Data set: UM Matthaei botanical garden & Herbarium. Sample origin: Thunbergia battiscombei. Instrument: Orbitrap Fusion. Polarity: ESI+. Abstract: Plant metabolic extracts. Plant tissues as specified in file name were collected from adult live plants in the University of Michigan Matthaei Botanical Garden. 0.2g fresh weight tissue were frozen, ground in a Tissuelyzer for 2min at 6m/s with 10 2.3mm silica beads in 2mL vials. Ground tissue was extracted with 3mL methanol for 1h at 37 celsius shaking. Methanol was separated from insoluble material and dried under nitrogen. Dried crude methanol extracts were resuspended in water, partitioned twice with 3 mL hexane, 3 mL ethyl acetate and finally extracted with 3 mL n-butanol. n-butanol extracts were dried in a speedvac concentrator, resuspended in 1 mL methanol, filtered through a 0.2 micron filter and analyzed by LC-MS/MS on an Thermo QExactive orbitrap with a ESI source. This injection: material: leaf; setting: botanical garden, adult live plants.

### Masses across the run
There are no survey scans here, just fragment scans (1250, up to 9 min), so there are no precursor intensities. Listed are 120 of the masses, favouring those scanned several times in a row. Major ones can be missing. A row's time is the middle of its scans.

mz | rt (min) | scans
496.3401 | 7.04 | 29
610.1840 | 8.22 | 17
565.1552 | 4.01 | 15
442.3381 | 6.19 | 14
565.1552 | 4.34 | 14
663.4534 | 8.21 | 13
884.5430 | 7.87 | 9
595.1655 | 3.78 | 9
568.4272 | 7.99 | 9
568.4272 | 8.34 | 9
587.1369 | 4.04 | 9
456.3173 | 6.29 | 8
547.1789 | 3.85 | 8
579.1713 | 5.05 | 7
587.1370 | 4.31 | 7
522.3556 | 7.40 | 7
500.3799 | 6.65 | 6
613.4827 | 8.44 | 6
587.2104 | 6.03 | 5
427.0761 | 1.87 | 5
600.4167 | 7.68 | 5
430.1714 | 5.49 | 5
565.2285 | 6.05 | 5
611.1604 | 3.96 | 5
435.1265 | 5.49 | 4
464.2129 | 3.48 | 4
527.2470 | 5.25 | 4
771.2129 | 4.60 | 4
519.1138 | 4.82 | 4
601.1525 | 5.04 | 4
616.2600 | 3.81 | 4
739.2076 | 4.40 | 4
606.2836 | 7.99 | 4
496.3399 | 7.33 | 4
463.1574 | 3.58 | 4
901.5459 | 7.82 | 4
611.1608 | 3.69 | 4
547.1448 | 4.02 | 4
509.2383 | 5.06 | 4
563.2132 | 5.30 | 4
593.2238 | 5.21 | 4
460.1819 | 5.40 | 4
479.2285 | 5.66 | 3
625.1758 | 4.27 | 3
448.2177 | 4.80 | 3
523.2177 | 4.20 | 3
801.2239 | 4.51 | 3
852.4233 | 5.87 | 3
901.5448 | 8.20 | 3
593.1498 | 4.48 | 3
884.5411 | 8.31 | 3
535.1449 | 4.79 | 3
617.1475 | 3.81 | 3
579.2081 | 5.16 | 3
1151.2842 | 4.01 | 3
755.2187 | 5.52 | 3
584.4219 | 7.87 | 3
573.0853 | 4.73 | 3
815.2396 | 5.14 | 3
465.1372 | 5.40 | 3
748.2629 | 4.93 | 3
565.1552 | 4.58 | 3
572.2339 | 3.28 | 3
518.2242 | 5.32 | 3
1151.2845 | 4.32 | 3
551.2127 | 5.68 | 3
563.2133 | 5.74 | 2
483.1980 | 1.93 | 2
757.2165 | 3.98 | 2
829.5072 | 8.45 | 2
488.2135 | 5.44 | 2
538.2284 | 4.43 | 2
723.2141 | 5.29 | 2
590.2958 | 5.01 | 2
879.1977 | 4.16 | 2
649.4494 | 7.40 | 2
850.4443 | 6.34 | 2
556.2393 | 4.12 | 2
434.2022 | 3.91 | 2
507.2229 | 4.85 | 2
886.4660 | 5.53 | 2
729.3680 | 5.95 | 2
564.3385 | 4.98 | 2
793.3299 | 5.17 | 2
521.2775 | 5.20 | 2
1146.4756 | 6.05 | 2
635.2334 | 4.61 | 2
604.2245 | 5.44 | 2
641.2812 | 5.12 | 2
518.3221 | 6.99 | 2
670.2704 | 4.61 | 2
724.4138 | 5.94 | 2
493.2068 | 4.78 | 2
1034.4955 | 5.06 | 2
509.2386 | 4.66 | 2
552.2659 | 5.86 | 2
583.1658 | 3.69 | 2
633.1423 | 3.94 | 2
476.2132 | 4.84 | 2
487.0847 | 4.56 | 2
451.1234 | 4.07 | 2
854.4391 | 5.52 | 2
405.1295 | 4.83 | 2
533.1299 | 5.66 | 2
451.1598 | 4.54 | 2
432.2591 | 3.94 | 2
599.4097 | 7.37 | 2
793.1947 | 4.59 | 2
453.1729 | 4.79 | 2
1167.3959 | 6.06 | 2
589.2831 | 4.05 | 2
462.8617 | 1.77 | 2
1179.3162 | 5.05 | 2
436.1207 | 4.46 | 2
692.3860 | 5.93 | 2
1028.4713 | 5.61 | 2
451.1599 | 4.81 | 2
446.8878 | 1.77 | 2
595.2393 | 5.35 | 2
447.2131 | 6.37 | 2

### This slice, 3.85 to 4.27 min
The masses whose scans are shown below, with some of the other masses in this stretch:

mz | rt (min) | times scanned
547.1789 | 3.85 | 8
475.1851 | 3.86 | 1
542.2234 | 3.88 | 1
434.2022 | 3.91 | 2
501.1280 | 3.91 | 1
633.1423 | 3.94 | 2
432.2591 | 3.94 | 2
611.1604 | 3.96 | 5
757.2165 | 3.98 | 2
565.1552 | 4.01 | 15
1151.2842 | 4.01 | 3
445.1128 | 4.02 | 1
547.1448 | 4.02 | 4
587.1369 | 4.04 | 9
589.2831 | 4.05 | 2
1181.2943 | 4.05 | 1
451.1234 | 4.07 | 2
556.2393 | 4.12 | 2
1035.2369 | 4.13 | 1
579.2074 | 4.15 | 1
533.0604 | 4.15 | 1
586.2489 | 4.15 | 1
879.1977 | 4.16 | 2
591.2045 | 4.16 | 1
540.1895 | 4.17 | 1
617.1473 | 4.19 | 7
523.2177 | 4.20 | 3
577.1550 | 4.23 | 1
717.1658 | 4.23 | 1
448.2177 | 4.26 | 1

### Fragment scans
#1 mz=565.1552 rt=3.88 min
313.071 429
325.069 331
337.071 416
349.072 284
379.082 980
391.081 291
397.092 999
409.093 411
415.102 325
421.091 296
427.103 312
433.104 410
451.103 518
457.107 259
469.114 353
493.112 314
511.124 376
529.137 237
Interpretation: [M+H]+ of Schaftoside (C26H28O14); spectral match. O=c1cc(-c2ccc(O)cc2)oc2c(C3OCC(O)C(O)C3O)c(O)c(C3OC(CO)C(O)C(O)C3O)c(O)c12 Could also be Isoschaftoside (O=c1cc(-c2ccc(O)cc2)oc2c(C3OC(CO)C(O)C(O)C3O)c(O)c(C3OCC(O)C(O)C3O)c(O)c12). (Phenylpropanoids and polyketides > Flavonoids).
Fragment ions: m/z 337.071 C19H13O6+; m/z 397.092 C21H17O8+; m/z 415.102 C21H19O9+; m/z 421.091 C23H17O8+; m/z 427.103 C22H19O9+; m/z 451.103 C24H19O9+; m/z 469.114 C24H21O10+; m/z 493.112 C26H21O10+; m/z 511.124 C26H23O11+

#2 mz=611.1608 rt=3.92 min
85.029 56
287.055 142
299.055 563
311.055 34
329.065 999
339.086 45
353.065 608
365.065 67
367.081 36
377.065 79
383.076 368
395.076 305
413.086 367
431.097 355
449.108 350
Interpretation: Composition C27H31O16+; not identified further. Class: Flavonoids.
Fragment ions: m/z 85.029 C4H5O2+; m/z 287.055 C15H11O6+; m/z 299.055 C16H11O6+; m/z 329.065 C17H13O7+; m/z 339.086 C19H15O6+; m/z 353.065 C19H13O7+; m/z 383.076 C20H15O8+; m/z 413.086 C21H17O9+; m/z 431.097 C21H19O10+; m/z 449.108 C21H21O11+

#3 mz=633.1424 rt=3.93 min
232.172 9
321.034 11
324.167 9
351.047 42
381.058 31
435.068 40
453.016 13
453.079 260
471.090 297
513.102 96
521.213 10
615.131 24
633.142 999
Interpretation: Tentatively Lutonarin, O=c1cc(-c2ccc(O)c(O)c2)oc2cc(OC3OC(CO)C(O)C(O)C3O)c(C3OC(CO)C(O)C(O)C3O)c(O)c12 or a related isomer (C27H30O16, [M+Na]+). Class: Flavonoids.
Structure candidates for C27H30O16 [M+Na]+, most likely first: Lutonarin, O=c1cc(-c2ccc(O)c(O)c2)oc2cc(OC3OC(CO)C(O)C(O)C3O)c(C3OC(CO)C(O)C(O)C3O)c(O)c12 (20%); Meloside L, O=c1cc(-c2ccc(O)c(O)c2)oc2cc(O)c(C3OC(CO)C(O)C(O)C3OC3OC(CO)C(O)C(O)C3O)c(O)c12 (6%); 2''-O-Galactopyranosylorientin, O=c1cc(-c2ccc(O)c(O)c2)oc2c(C3OC(CO)C(O)C(O)C3OC3OC(CO)C(O)C(O)C3O)c(O)cc(O)c12 (4%); not listed (70%)
Fragment ions: m/z 351.047 C17H12NaO7+; m/z 381.058 C18H14NaO8+; m/z 435.068 C21H16NaO9+; m/z 453.079 C21H18NaO10+; m/z 471.090 C21H20NaO11+; m/z 615.131 C27H28NaO15+; m/z 633.142 C27H30NaO16+ (precursor)

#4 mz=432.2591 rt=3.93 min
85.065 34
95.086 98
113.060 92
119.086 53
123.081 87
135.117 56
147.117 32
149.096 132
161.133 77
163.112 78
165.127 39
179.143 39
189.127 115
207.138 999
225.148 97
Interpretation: Ion C21H38NO8+, likely [M+NH4]+ of C21H34O8; structure open.
Fragment ions: m/z 95.086 C7H11+; m/z 113.060 C6H9O2+; m/z 119.086 C9H11+; m/z 123.081 C8H11O+; m/z 135.117 C10H15+; m/z 149.096 C10H13O+; m/z 161.133 C12H17+; m/z 163.112 C11H15O+; m/z 189.127 C13H17O+; m/z 207.138 C13H19O2+; m/z 225.148 C13H21O3+

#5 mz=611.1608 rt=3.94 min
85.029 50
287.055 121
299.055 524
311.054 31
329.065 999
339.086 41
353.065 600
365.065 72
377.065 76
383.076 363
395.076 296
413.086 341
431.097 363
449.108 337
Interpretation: Comes out with scan 3, and the two masses fit one molecule, C27H30O16, as [M+Na]+ there and [M+H]+ here. The ion is then C27H31O16+.
Fragment ions: m/z 85.029 C4H5O2+; m/z 287.055 C15H11O6+; m/z 299.055 C16H11O6+; m/z 329.065 C17H13O7+; m/z 339.086 C19H15O6+; m/z 353.065 C19H13O7+; m/z 383.076 C20H15O8+; m/z 413.086 C21H17O9+; m/z 431.097 C21H19O10+; m/z 449.108 C21H21O11+

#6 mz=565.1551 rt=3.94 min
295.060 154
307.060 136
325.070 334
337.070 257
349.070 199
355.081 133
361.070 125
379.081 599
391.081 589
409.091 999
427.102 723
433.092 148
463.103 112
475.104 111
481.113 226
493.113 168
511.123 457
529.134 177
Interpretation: Level 2: Isoschaftoside | C26H28O14 | [M+H]+ | O=c1cc(-c2ccc(O)cc2)oc2c(C3OC(CO)C(O)C(O)C3O)c(O)c(C3OCC(O)C(O)C3O)c(O)c12 Ambiguous: Schaftoside (O=c1cc(-c2ccc(O)cc2)oc2c(C3OCC(O)C(O)C3O)c(O)c(C3OC(CO)C(O)C(O)C3O)c(O)c12) fits too. Compound class: Phenylpropanoids and polyketides > Flavonoids.
Fragment ions: m/z 295.060 C17H11O5+; m/z 307.060 C18H11O5+; m/z 325.070 C18H13O6+; m/z 337.070 C19H13O6+; m/z 355.081 C19H15O7+; m/z 427.102 C22H19O9+; m/z 433.092 C24H17O8+; m/z 463.103 C25H19O9+; m/z 475.104 C26H19O9+; m/z 481.113 C25H21O10+; m/z 493.113 C26H21O10+; m/z 511.123 C26H23O11+; m/z 529.134 C26H25O12+

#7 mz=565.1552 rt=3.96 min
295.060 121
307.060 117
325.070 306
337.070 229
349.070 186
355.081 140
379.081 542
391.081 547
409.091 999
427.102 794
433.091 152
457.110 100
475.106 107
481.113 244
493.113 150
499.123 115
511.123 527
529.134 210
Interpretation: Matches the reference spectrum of Isoschaftoside. Formula C26H28O14, ion [M+H]+, structure O=c1cc(-c2ccc(O)cc2)oc2c(C3OC(CO)C(O)C(O)C3O)c(O)c(C3OCC(O)C(O)C3O)c(O)c12. Could also be Schaftoside (O=c1cc(-c2ccc(O)cc2)oc2c(C3OCC(O)C(O)C3O)c(O)c(C3OC(CO)C(O)C(O)C3O)c(O)c12). Class: Phenylpropanoids and polyketides / Flavonoids.
Fragment ions: m/z 295.060 C17H11O5+; m/z 307.060 C18H11O5+; m/z 325.070 C18H13O6+; m/z 337.070 C19H13O6+; m/z 355.081 C19H15O7+; m/z 427.102 C22H19O9+; m/z 433.091 C24H17O8+; m/z 481.113 C25H21O10+; m/z 493.113 C26H21O10+; m/z 499.123 C25H23O11+; m/z 511.123 C26H23O11+; m/z 529.134 C26H25O12+

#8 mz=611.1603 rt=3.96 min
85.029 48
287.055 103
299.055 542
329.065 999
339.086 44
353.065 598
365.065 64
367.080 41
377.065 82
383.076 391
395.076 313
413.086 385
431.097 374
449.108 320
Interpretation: Elutes with scan 3, and the two masses fit one molecule, C27H30O16, as [M+Na]+ there and [M+H]+ here. That would make the ion C27H31O16+.
Fragment ions: m/z 85.029 C4H5O2+; m/z 287.055 C15H11O6+; m/z 299.055 C16H11O6+; m/z 329.065 C17H13O7+; m/z 339.086 C19H15O6+; m/z 353.065 C19H13O7+; m/z 383.076 C20H15O8+; m/z 413.086 C21H17O9+; m/z 431.097 C21H19O10+; m/z 449.108 C21H21O11+

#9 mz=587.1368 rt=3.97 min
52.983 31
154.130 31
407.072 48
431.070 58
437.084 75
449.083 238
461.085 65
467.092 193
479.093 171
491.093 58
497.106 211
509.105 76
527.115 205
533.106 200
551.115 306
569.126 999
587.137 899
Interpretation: Appears at about the same time as scan 1, and the two masses fit one molecule, C26H28O14, as [M+H]+ there and [M+Na]+ here. That would make the ion C26H28NaO14+.
Fragment ions: m/z 437.084 C21H18NaO9+; m/z 449.083 C22H18NaO9+; m/z 509.105 C24H22NaO11+; m/z 527.115 C24H24NaO12+; m/z 569.126 C26H26NaO13+; m/z 587.137 C26H28NaO14+ (precursor)

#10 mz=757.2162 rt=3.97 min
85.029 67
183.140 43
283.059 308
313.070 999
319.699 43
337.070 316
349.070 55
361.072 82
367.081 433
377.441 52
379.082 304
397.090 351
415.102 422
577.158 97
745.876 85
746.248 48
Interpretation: Composition C33H41O20+; not identified further. Class: Flavonoids.
Fragment ions: m/z 85.029 C4H5O2+; m/z 283.059 C16H11O5+; m/z 313.070 C17H13O6+; m/z 337.070 C19H13O6+; m/z 349.070 C20H13O6+; m/z 361.072 C21H13O6+; m/z 367.081 C20H15O7+; m/z 379.082 C21H15O7+; m/z 415.102 C21H19O9+

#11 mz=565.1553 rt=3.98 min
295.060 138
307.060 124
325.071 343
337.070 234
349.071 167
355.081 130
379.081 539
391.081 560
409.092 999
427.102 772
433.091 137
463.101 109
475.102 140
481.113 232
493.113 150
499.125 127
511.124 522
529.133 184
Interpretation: Neutral formula C26H28O14 ([M+H]+); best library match Isoschaftoside, SMILES O=c1cc(-c2ccc(O)cc2)oc2c(C3OC(CO)C(O)C(O)C3O)c(O)c(C3OCC(O)C(O)C3O)c(O)c12. Ambiguous: Schaftoside (O=c1cc(-c2ccc(O)cc2)oc2c(C3OCC(O)C(O)C3O)c(O)c(C3OC(CO)C(O)C(O)C3O)c(O)c12) fits too. Class: Phenylpropanoids and polyketides / Flavonoids.
Fragment ions: m/z 295.060 C17H11O5+; m/z 307.060 C18H11O5+; m/z 325.071 C18H13O6+; m/z 337.070 C19H13O6+; m/z 355.081 C19H15O7+; m/z 427.102 C22H19O9+; m/z 433.091 C24H17O8+; m/z 463.101 C25H19O9+; m/z 475.102 C26H19O9+; m/z 481.113 C25H21O10+; m/z 493.113 C26H21O10+; m/z 499.125 C25H23O11+; m/z 511.124 C26H23O11+; m/z 529.133 C26H25O12+

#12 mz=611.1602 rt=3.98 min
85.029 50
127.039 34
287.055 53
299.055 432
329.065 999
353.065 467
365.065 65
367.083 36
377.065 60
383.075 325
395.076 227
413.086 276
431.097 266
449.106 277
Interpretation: Elutes with scan 3, and together they fit one molecule, C27H30O16, as [M+Na]+ there and [M+H]+ here. That would make the ion C27H31O16+.
Fragment ions: m/z 85.029 C4H5O2+; m/z 287.055 C15H11O6+; m/z 299.055 C16H11O6+; m/z 329.065 C17H13O7+; m/z 353.065 C19H13O7+; m/z 383.075 C20H15O8+; m/z 413.086 C21H17O9+; m/z 431.097 C21H19O10+

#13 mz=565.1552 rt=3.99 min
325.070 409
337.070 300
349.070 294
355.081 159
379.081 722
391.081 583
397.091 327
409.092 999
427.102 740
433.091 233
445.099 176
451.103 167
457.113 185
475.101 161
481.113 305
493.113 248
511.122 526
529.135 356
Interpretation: C26H28O14, seen as [M+H]+. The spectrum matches Isoschaftoside, O=c1cc(-c2ccc(O)cc2)oc2c(C3OC(CO)C(O)C(O)C3O)c(O)c(C3OCC(O)C(O)C3O)c(O)c12 (MSI level 2). Could also be Schaftoside (O=c1cc(-c2ccc(O)cc2)oc2c(C3OCC(O)C(O)C3O)c(O)c(C3OC(CO)C(O)C(O)C3O)c(O)c12). Compound class: Phenylpropanoids and polyketides > Flavonoids.
Fragment ions: m/z 325.070 C18H13O6+; m/z 337.070 C19H13O6+; m/z 355.081 C19H15O7+; m/z 397.091 C21H17O8+; m/z 427.102 C22H19O9+; m/z 433.091 C24H17O8+; m/z 445.099 C18H21O13+; m/z 451.103 C24H19O9+; m/z 481.113 C25H21O10+; m/z 493.113 C26H21O10+; m/z 511.122 C26H23O11+; m/z 529.135 C26H25O12+

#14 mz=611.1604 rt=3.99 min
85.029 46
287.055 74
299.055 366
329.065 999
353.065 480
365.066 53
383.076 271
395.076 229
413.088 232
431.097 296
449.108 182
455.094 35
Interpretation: Comes out with scan 3, and the two masses fit one molecule, C27H30O16, as [M+Na]+ there and [M+H]+ here. The ion is then C27H31O16+.
Fragment ions: m/z 85.029 C4H5O2+; m/z 287.055 C15H11O6+; m/z 299.055 C16H11O6+; m/z 329.065 C17H13O7+; m/z 353.065 C19H13O7+; m/z 383.076 C20H15O8+; m/z 413.088 C21H17O9+; m/z 431.097 C21H19O10+; m/z 449.108 C21H21O11+

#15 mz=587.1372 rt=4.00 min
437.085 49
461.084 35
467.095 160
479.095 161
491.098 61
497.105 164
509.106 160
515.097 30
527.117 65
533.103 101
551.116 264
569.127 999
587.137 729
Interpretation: Elutes with scan 1, and together they fit one molecule, C26H28O14, as [M+H]+ there and [M+Na]+ here. C26H28O14, [M+Na]+: Schaftoside or an isomer (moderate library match). O=c1cc(-c2ccc(O)cc2)oc2c(C3OCC(O)C(O)C3O)c(O)c(C3OC(CO)C(O)C(O)C3O)c(O)c12 Alternative with the same formula: Isoschaftoside (O=c1cc(-c2ccc(O)cc2)oc2c(C3OC(CO)C(O)C(O)C3O)c(O)c(C3OCC(O)C(O)C3O)c(O)c12). Class: Phenylpropanoids and polyketides > Flavonoids.
Fragment ions: m/z 467.095 C22H20NaO10+; m/z 479.095 C23H20NaO10+; m/z 491.098 C26H19O10+; m/z 497.105 C23H22NaO11+; m/z 509.106 C24H22NaO11+; m/z 527.117 C24H24NaO12+; m/z 569.127 C26H26NaO13+; m/z 587.137 C26H28NaO14+ (precursor)

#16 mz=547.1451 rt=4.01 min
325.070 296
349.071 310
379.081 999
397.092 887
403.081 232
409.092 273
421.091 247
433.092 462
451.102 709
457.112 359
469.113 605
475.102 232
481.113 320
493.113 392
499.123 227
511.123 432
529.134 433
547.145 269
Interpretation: Appears at about the same time as scan 1, and the two masses fit one molecule, C26H28O14, as [M+H]+ there and [M+H-H2O]+ here. So this ion is probably C26H27O13+.
Fragment ions: m/z 325.070 C18H13O6+; m/z 349.071 C20H13O6+; m/z 379.081 C21H15O7+; m/z 397.092 C21H17O8+; m/z 403.081 C23H15O7+; m/z 409.092 C22H17O8+; m/z 421.091 C23H17O8+; m/z 433.092 C24H17O8+; m/z 451.102 C24H19O9+; m/z 457.112 C23H21O10+; m/z 469.113 C24H21O10+; m/z 475.102 C26H19O9+; m/z 481.113 C25H21O10+; m/z 493.113 C26H21O10+; m/z 499.123 C25H23O11+; m/z 511.123 C26H23O11+; m/z 529.134 C26H25O12+; m/z 547.145 C26H27O13+ (precursor)

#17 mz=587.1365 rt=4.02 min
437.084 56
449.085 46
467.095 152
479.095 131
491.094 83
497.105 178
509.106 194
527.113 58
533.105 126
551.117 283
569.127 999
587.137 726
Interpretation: Elutes with scan 1, and together they fit one molecule, C26H28O14, as [M+H]+ there and [M+Na]+ here. C26H28O14, [M+Na]+: Schaftoside or an isomer (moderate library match). C1(O)C(c2c(O)c(C3OCC(O)C(O)C3O)c3oc(-c4ccc(O)cc4)cc(=O)c3c2O)OC(CO)C(O)C1O The spectrum does not separate it from Isoschaftoside (O=c1cc(-c2ccc(O)cc2)oc2c(C3OC(CO)C(O)C(O)C3O)c(O)c(C3OCC(O)C(O)C3O)c(O)c12). Belongs to Phenylpropanoids and polyketides > Flavonoids.
Fragment ions: m/z 437.084 C21H18NaO9+; m/z 467.095 C22H20NaO10+; m/z 479.095 C23H20NaO10+; m/z 497.105 C23H22NaO11+; m/z 569.127 C26H26NaO13+; m/z 587.137 C26H28NaO14+ (precursor)

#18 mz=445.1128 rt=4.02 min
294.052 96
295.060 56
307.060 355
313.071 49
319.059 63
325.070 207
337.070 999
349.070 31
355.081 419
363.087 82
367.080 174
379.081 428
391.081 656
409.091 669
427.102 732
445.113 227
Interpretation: Composition C22H21O10+; not identified further.
Fragment ions: m/z 295.060 C17H11O5+; m/z 307.060 C18H11O5+; m/z 313.071 C17H13O6+; m/z 319.059 C19H11O5+; m/z 325.070 C18H13O6+; m/z 337.070 C19H13O6+; m/z 355.081 C19H15O7+; m/z 363.087 C21H15O6+; m/z 367.080 C20H15O7+; m/z 379.081 C21H15O7+; m/z 391.081 C22H15O7+; m/z 409.091 C22H17O8+; m/z 427.102 C22H19O9+; m/z 445.113 C22H21O10+ (precursor)

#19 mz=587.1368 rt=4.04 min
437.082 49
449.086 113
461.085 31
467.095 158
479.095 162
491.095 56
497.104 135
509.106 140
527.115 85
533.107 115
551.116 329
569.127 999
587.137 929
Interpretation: Comes out with scan 1, and the two masses fit one molecule, C26H28O14, as [M+H]+ there and [M+Na]+ here. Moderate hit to Schaftoside, O=c1cc(-c2ccc(O)cc2)oc2c(C3OCC(O)C(O)C3O)c(O)c(C3OC(CO)C(O)C(O)C3O)c(O)c12; C26H28O14 as [M+Na]+. The formula is firmer than the structure. The spectrum does not separate it from Isoschaftoside (O=c1cc(-c2ccc(O)cc2)oc2c(C3OC(CO)C(O)C(O)C3O)c(O)c(C3OCC(O)C(O)C3O)c(O)c12). Compound class: Phenylpropanoids and polyketides / Flavonoids.
Fragment ions: m/z 449.086 C24H17O9+; m/z 467.095 C22H20NaO10+; m/z 479.095 C23H20NaO10+; m/z 527.115 C24H24NaO12+; m/z 569.127 C26H26NaO13+; m/z 587.137 C26H28NaO14+ (precursor)

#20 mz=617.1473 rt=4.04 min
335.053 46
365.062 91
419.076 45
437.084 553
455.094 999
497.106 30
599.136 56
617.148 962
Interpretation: Neutral formula C27H30O15 ([M+Na]+); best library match Saponarin, SMILES O=c1cc(-c2ccc(O)cc2)oc2cc(OC3OC(CO)C(O)C(O)C3O)c(C3OC(CO)C(O)C(O)C3O)c(O)c12. No standard was run, so an isomer is possible. Belongs to Phenylpropanoids and polyketides / Flavonoids.
Fragment ions: m/z 335.053 C17H12NaO6+; m/z 437.084 C21H18NaO9+; m/z 455.094 C21H20NaO10+; m/z 497.106 C23H22NaO11+; m/z 599.136 C27H28NaO14+; m/z 617.148 C27H30NaO15+ (precursor)

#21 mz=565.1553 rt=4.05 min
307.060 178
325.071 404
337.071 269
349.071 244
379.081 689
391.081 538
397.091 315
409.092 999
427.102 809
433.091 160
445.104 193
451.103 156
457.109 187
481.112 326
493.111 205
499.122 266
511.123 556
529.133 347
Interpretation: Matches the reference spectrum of Isoschaftoside. Formula C26H28O14, ion [M+H]+, structure O=c1cc(-c2ccc(O)cc2)oc2c(C3OC(CO)C(O)C(O)C3O)c(O)c(C3OCC(O)C(O)C3O)c(O)c12. The isomer Schaftoside (O=c1cc(-c2ccc(O)cc2)oc2c(C3OCC(O)C(O)C3O)c(O)c(C3OC(CO)C(O)C(O)C3O)c(O)c12) fits about as well. Class: Phenylpropanoids and polyketides / Flavonoids.
Fragment ions: m/z 307.060 C18H11O5+; m/z 325.071 C18H13O6+; m/z 337.071 C19H13O6+; m/z 397.091 C21H17O8+; m/z 427.102 C22H19O9+; m/z 433.091 C24H17O8+; m/z 451.103 C24H19O9+; m/z 481.112 C25H21O10+; m/z 499.122 C25H23O11+; m/z 511.123 C26H23O11+; m/z 529.133 C26H25O12+

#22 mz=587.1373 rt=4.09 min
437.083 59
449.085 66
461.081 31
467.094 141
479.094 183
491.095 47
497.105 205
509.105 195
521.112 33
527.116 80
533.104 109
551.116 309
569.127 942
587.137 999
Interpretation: This mass peaks at the same time as that of scan 1, and together they fit one molecule, C26H28O14, as [M+H]+ there and [M+Na]+ here. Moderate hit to Schaftoside, OC1C(O)COC(c2c(O)c(C3OC(CO)C(O)C(O)C3O)c(O)c3c(=O)cc(-c4ccc(O)cc4)oc23)C1O; C26H28O14 as [M+Na]+. The formula is firmer than the structure. Ambiguous: Isoschaftoside (O=c1cc(-c2ccc(O)cc2)oc2c(C3OC(CO)C(O)C(O)C3O)c(O)c(C3OCC(O)C(O)C3O)c(O)c12) fits too. Compound class: Phenylpropanoids and polyketides / Flavonoids.
Fragment ions: m/z 437.083 C21H18NaO9+; m/z 449.085 C22H18NaO9+; m/z 467.094 C22H20NaO10+; m/z 479.094 C23H20NaO10+; m/z 497.105 C23H22NaO11+; m/z 509.105 C24H22NaO11+; m/z 527.116 C24H24NaO12+; m/z 569.127 C26H26NaO13+; m/z 587.137 C26H28NaO14+ (precursor)

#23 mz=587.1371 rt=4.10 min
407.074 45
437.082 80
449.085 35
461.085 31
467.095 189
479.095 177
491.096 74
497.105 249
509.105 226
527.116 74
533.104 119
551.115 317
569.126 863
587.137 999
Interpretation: This mass peaks at the same time as that of scan 1, and together they fit one molecule, C26H28O14, as [M+H]+ there and [M+Na]+ here. Formula C26H28O14, ion [M+Na]+. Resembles Schaftoside (O=c1cc(-c2ccc(O)cc2)oc2c(C3OCC(O)C(O)C3O)c(O)c(C3OC(CO)C(O)C(O)C3O)c(O)c12) but not peak for peak; possibly an isomer. Could also be Isoschaftoside (O=c1cc(-c2ccc(O)cc2)oc2c(C3OC(CO)C(O)C(O)C3O)c(O)c(C3OCC(O)C(O)C3O)c(O)c12). Belongs to Phenylpropanoids and polyketides > Flavonoids.
Fragment ions: m/z 407.074 C20H16NaO8+; m/z 449.085 C22H18NaO9+; m/z 467.095 C22H20NaO10+; m/z 479.095 C23H20NaO10+; m/z 497.105 C23H22NaO11+; m/z 509.105 C24H22NaO11+; m/z 527.116 C24H24NaO12+; m/z 569.126 C26H26NaO13+; m/z 587.137 C26H28NaO14+ (precursor)

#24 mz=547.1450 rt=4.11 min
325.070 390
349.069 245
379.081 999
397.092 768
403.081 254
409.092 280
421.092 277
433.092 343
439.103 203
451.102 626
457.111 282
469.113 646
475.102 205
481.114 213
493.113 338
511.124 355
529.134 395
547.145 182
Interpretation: This mass peaks at the same time as that of scan 1, and together they fit one molecule, C26H28O14, as [M+H]+ there and [M+H-H2O]+ here. The ion is then C26H27O13+.
Fragment ions: m/z 325.070 C18H13O6+; m/z 379.081 C21H15O7+; m/z 397.092 C21H17O8+; m/z 403.081 C23H15O7+; m/z 409.092 C22H17O8+; m/z 421.092 C23H17O8+; m/z 433.092 C24H17O8+; m/z 439.103 C23H19O9+; m/z 451.102 C24H19O9+; m/z 457.111 C23H21O10+; m/z 469.113 C24H21O10+; m/z 475.102 C26H19O9+; m/z 481.114 C25H21O10+; m/z 493.113 C26H21O10+; m/z 511.124 C26H23O11+; m/z 529.134 C26H25O12+; m/z 547.145 C26H27O13+ (precursor)

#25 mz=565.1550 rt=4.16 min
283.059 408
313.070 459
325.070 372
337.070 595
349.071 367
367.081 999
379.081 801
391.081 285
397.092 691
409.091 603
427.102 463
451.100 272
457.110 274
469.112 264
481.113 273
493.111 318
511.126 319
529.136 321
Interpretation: C26H28O14, seen as [M+H]+. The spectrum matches Schaftoside, O=c1cc(-c2ccc(O)cc2)oc2c(C3OCC(O)C(O)C3O)c(O)c(C3OC(CO)C(O)C(O)C3O)c(O)c12 (MSI level 2). Alternative with the same formula: Isoschaftoside (O=c1cc(-c2ccc(O)cc2)oc2c(C3OC(CO)C(O)C(O)C3O)c(O)c(C3OCC(O)C(O)C3O)c(O)c12). Belongs to Flavonoids.
Fragment ions: m/z 325.070 C18H13O6+; m/z 337.070 C19H13O6+; m/z 367.081 C20H15O7+; m/z 397.092 C21H17O8+; m/z 427.102 C22H19O9+; m/z 469.112 C24H21O10+; m/z 481.113 C25H21O10+; m/z 529.136 C26H25O12+

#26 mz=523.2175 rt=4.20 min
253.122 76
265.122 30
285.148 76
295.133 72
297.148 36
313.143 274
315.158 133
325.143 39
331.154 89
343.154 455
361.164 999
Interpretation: Ion C26H35O11+, likely [M+H]+ of C26H34O11; structure open.
Fragment ions: m/z 253.122 C17H17O2+; m/z 285.148 C18H21O3+; m/z 295.133 C19H19O3+; m/z 313.143 C19H21O4+; m/z 315.158 C19H23O4+; m/z 331.154 C19H23O5+; m/z 343.154 C20H23O5+; m/z 361.164 C20H25O6+

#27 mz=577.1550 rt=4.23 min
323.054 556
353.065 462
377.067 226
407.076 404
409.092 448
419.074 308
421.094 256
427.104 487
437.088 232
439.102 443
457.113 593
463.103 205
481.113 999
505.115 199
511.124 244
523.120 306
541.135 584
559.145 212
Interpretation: Composition C27H29O14+; not identified further.
Structure candidates for C27H30O15 [M+H-H2O]+, most likely first: Vicenin 2, O=c1cc(-c2ccc(O)cc2)oc2c(C3OC(CO)C(O)C(O)C3O)c(O)c(C3OC(CO)C(O)C(O)C3O)c(O)c12 (20%); O=c1c(-c2ccc(O)cc2)coc2c(C3OC(CO)C(O)C(O)C3O)c(O)c(C3OC(CO)C(O)C(O)C3O)c(O)c12 (6%); not listed (74%)
Fragment ions: m/z 353.065 C19H13O7+; m/z 409.092 C22H17O8+; m/z 427.104 C22H19O9+; m/z 439.102 C23H19O9+; m/z 457.113 C23H21O10+; m/z 463.103 C25H19O9+; m/z 481.113 C25H21O10+; m/z 505.115 C27H21O10+; m/z 511.124 C26H23O11+; m/z 541.135 C27H25O12+; m/z 559.145 C27H27O13+

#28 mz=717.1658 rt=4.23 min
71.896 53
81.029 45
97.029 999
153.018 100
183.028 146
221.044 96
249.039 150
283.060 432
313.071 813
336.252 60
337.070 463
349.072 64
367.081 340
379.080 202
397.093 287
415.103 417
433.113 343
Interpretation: Ion C33H33O18+, likely [M+H]+ of C33H32O18; structure open. Class: Flavonoids.
Structure candidates for C33H32O18 [M+H]+, most likely first: O=C(OCC1(O)COC(OC2C(c3c(O)cc4oc(-c5ccc(O)cc5)cc(=O)c4c3O)OC(CO)C(O)C2O)C1O)c1cc(O)c(O)c(O)c1 (in silico) (14%); not listed (86%)
Fragment ions: m/z 97.029 C5H5O2+; m/z 153.018 C7H5O4+; m/z 183.028 C8H7O5+; m/z 221.044 C11H9O5+; m/z 249.039 C12H9O6+; m/z 283.060 C16H11O5+; m/z 313.071 C17H13O6+; m/z 337.070 C19H13O6+; m/z 367.081 C20H15O7+; m/z 379.080 C21H15O7+; m/z 415.103 C21H19O9+; m/z 433.113 C21H21O10+

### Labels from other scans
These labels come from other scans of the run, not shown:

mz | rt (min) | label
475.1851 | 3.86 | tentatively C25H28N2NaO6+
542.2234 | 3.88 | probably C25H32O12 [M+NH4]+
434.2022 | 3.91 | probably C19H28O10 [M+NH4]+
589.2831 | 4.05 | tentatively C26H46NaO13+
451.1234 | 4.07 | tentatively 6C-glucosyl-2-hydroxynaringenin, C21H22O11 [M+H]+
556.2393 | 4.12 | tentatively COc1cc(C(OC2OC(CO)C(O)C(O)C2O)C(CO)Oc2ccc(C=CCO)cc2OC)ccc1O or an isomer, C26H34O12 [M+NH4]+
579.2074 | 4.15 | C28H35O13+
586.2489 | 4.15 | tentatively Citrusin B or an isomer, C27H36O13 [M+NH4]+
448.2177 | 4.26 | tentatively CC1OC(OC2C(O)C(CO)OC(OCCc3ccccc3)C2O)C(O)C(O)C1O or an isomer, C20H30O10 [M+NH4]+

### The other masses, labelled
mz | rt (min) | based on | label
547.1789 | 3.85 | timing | probably [M+Na]+ of the molecule that gives 542.2234 (C25H32O12)
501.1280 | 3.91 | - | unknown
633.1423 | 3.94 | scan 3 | tentatively Lutonarin or an isomer, C27H30O16 [M+Na]+
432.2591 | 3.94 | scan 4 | probably C21H34O8 [M+NH4]+
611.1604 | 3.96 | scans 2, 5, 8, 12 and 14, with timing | probably [M+H]+ of the molecule that gives 633.1423 (tentatively Lutonarin or an isomer)
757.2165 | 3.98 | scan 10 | C33H41O20+
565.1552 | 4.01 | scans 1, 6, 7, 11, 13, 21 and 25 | putatively Schaftoside or an isomer, C26H28O14 [M+H]+
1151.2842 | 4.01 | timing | probably [2M+Na]+ of the molecule that gives 565.1552 (putatively Schaftoside or an isomer)
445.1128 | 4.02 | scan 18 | C22H21O10+
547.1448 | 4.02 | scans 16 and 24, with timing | probably [M+H-H2O]+ of the molecule that gives 565.1552 (putatively Schaftoside or an isomer)
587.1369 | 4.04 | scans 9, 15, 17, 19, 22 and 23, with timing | probably [M+Na]+ of the molecule that gives 565.1552 (putatively Schaftoside or an isomer)
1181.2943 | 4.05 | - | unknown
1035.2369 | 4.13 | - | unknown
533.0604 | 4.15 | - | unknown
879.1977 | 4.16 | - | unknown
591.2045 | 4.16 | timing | probably [M+Na]+ of the molecule that gives 586.2489 (tentatively Citrusin B or an isomer)
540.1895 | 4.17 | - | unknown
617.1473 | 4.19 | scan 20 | putatively Saponarin or an isomer, C27H30O15 [M+Na]+
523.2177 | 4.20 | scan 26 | probably C26H34O11 [M+H]+
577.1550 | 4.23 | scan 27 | C27H29O14+
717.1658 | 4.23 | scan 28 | probably C33H32O18 [M+H]+

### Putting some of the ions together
- At 3.88 min, 2 masses probably come from one molecule, C25H32O12: 542.2234 [M+NH4]+ and 547.1789 [M+Na]+.
- At 3.94 min, 2 masses probably come from one molecule, tentatively Lutonarin or an isomer (C27H30O16): 633.1423 [M+Na]+ and 611.1604 [M+H]+.
- At 4.01 min, 4 masses probably come from one molecule, putatively Schaftoside or an isomer (C26H28O14): 565.1552 [M+H]+, 587.1369 [M+Na]+, 547.1448 [M+H-H2O]+ and 1151.2842 [2M+Na]+.
- At 4.15 min, 2 masses probably come from one molecule, tentatively Citrusin B or an isomer (C27H36O13): 586.2489 [M+NH4]+ and 591.2045 [M+Na]+.